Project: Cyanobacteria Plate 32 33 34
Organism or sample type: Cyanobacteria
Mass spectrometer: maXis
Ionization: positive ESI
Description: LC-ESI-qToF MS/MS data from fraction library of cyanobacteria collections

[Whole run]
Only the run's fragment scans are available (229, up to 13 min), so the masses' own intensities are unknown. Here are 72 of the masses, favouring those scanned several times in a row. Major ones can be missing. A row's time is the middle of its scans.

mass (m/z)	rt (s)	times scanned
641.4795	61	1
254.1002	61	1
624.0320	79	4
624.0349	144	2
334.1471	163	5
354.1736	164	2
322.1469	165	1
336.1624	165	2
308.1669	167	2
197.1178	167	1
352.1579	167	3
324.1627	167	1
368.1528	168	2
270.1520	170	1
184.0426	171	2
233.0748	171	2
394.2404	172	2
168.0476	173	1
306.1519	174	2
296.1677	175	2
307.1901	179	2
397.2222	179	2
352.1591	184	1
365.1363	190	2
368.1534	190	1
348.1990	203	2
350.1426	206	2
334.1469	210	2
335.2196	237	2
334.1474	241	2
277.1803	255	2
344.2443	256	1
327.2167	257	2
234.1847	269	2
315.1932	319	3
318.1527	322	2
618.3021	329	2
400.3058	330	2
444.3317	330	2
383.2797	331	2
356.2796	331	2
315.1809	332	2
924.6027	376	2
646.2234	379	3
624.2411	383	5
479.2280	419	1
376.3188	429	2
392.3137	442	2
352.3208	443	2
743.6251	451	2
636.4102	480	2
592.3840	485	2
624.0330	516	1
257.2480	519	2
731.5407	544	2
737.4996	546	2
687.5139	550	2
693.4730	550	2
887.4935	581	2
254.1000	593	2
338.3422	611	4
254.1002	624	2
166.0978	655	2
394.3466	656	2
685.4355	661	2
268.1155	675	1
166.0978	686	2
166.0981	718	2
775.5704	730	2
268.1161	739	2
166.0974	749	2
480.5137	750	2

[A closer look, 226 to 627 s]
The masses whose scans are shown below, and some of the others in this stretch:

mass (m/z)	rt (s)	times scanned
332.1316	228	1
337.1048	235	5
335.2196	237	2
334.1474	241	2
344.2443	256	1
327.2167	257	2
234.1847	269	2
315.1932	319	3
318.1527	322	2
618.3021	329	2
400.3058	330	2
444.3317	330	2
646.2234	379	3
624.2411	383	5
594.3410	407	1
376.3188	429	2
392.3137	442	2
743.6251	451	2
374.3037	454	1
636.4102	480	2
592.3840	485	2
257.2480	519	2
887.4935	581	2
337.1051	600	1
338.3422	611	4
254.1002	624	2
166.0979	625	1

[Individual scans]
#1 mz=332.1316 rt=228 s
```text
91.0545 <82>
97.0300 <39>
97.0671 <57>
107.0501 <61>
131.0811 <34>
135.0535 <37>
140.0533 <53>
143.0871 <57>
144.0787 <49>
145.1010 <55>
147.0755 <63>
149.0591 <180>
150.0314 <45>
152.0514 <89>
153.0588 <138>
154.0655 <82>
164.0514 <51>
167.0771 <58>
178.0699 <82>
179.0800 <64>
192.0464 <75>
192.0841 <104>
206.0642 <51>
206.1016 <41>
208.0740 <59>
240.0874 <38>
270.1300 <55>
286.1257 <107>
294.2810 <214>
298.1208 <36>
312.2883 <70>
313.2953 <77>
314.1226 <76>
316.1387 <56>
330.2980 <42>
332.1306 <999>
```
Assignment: Mass differences fit CH2O2 to 286.1257. By mass alone: 147.0755 C5H11N2O3+, 145.1010 C11H13+, 131.0811 C5H11N2O2+, 107.0501 C7H7O+, 91.0545 C7H7+. Often a marker: 91.0545 (benzyl or tropylium); isomers are possible.

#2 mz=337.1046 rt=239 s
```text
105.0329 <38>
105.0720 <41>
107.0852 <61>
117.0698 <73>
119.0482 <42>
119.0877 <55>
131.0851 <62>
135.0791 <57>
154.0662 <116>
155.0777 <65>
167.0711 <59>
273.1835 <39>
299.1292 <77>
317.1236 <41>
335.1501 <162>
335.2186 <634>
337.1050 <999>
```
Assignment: By mass alone: 167.0711 C9H11O3+, 131.0851 C10H11+, 117.0698 C9H9+, 107.0852 C8H11+.

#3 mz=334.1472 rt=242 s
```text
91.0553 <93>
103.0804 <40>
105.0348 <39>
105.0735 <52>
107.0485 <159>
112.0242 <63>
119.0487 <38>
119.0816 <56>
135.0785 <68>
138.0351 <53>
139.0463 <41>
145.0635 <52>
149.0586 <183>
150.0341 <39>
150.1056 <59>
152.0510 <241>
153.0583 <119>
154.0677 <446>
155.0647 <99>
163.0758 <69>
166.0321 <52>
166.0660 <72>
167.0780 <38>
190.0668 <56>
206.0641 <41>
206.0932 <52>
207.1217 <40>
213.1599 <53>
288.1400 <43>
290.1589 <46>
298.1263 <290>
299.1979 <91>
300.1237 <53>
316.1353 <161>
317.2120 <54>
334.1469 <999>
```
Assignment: [M+H]+ of C18H23NO3S; best candidate, uncertain: ciglitazone, CC1(COc2ccc(CC3SC(=O)N=C3O)cc2)CCCCC1. Estimated probability 0.57.
Peak assignments:
91.0553 C7H7+
105.0735 C5H13S+
107.0485 C7H7O+
119.0487 C8H7O+
149.0586 C9H9O2+ (C9H15NOS lost)
153.0583 C5H13O3S+ (C13H11N lost)
154.0677 C8H12NS+ (C10H12O3 lost)
163.0758 C10H11O2+ (C8H13NOS lost)
166.0321 C8H8NOS+ (C10H16O2 lost)
206.0641 C11H12NOS+ (C7H12O2 lost)
206.0932 C12H14O3+•
288.1400 C17H22NOS+ (CH2O2 lost)
290.1589 C17H24NOS+ (CO2 lost)
298.1263 C18H20NOS+ (2 H2O lost)
316.1353 C18H22NO2S+ (H2O lost)
334.1469 C18H24NO3S+ (precursor)
Possible structures for C18H23NO3S [M+H]+ (probability):
ciglitazone, CC1(COc2ccc(CC3SC(=O)N=C3O)cc2)CCCCC1 57%
none of these 43%

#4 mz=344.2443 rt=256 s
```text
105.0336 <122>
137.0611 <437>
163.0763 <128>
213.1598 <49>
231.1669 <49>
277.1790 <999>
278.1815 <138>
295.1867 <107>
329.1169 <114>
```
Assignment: Tentative composition C18H34NO5+. Estimated probability 0.52.
Peak assignments:
105.0336 C7H5O+
163.0763 C10H11O2+
277.1790 C17H25O3+
Possible structures for C18H30O5 [M+NH4]+ (probability):
CCC=C(C)C=CCCCC1(OC)CC(C)C(CC(=O)O)OO1 20%
none of these 80%

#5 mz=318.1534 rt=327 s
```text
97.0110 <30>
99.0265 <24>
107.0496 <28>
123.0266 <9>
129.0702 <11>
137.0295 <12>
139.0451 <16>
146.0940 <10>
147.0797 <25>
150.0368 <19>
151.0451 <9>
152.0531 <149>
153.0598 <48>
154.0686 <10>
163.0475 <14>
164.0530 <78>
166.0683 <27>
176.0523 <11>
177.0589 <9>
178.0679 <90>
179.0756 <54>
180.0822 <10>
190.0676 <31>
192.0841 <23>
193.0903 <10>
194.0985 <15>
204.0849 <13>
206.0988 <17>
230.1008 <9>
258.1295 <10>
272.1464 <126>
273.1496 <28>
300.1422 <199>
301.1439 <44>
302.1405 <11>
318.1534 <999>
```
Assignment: Ranked ion formulas (unconfirmed): C18H24NO2S+ 0.76. If right, neutral C18H23NO2S, [M+H]+. Assuming C18H24NO2S+: assigned ions: 300.1422 C18H22NOS+, 272.1464 C17H22NS+, 258.1295 C16H20NS+, 230.1008 C14H16NS+, 206.0988 C12H16NS+, 204.0849 C12H14NS+, 194.0985 C11H16NS+, 192.0841 C11H14NS+, 190.0676 C11H12NS+, 178.0679 C10H12NS+, 176.0523 C10H10NS+, 166.0683 C9H12NS+, 164.0530 C9H10NS+, 154.0686 C8H12NS+, 152.0531 C8H10NS+, 150.0368 C8H8NS+, 147.0797 C10H11O+, 129.0702 C10H9+, 123.0266 C7H7S+, 107.0496 C7H7O+, 99.0265 C5H7S+, 97.0110 C5H5S+. Mass differences fit H2O to 300.1422, CH2O2 to 272.1464.

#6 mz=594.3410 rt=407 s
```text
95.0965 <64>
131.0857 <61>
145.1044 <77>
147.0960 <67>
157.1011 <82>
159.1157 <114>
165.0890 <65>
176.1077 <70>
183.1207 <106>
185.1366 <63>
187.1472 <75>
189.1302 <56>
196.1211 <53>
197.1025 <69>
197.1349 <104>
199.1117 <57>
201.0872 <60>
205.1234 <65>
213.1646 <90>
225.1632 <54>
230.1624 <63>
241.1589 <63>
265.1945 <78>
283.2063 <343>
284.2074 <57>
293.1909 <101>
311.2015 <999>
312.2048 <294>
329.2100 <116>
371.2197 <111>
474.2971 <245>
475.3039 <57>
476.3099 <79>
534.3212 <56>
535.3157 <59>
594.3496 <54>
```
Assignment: By mass alone: 157.1011 C12H13+, 131.0857 C10H11+.

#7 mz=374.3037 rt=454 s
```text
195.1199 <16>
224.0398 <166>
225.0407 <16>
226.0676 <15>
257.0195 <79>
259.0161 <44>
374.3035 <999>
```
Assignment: Tentative composition C24H40NO2+. A better scan would help confirm this.

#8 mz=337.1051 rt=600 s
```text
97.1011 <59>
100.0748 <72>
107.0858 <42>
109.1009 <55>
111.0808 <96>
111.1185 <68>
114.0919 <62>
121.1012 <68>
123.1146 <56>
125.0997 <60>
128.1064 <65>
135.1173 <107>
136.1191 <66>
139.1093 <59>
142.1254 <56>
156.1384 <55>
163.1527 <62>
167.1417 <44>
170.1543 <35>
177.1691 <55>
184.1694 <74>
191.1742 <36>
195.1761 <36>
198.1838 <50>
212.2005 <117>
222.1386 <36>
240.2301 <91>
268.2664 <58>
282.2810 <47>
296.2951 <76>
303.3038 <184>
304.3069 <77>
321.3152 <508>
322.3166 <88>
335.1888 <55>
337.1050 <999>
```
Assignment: Tentative composition C18H18NaO5+.

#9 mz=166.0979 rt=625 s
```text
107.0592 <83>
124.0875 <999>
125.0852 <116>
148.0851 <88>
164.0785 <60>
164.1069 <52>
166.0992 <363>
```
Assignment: Ion C8H12N3O+, likely [M+H]+ of C8H11N3O; structure open. A better scan would help confirm this. Estimated probability 0.84.
Peak assignments:
124.0875 C6H10N3+ (C2H2O lost)
166.0992 C8H12N3O+ (precursor)

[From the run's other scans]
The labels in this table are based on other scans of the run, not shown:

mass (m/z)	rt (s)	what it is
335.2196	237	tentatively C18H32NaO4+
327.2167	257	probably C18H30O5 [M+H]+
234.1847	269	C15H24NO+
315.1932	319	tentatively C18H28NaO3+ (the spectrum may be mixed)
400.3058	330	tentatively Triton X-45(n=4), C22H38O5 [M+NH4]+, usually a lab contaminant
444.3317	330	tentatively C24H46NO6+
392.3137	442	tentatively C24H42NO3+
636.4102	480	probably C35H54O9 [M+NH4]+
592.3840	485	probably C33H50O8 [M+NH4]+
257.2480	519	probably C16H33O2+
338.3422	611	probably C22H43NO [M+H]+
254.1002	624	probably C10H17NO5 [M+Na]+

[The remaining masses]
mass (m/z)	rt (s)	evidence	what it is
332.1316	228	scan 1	unassigned
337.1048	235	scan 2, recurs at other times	unassigned (perhaps background, or a peak's tail)
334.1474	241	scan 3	tentatively ciglitazone, C18H23NO3S [M+H]+
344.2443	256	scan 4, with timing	probably [M+NH4]+ of the molecule that gives 327.2167 (C18H30O5)
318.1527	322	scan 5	unassigned
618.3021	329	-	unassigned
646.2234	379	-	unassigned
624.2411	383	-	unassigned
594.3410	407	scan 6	unassigned
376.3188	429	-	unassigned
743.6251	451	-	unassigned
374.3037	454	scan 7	tentatively C24H40NO2+
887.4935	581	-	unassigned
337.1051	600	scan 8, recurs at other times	tentatively C18H18NaO5+ (perhaps background, or a peak's tail)
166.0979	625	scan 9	probably C8H11N3O [M+H]+

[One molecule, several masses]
- At 257 s, 2 masses probably come from one molecule, C18H30O5: 327.2167 [M+H]+ and 344.2443 [M+NH4]+.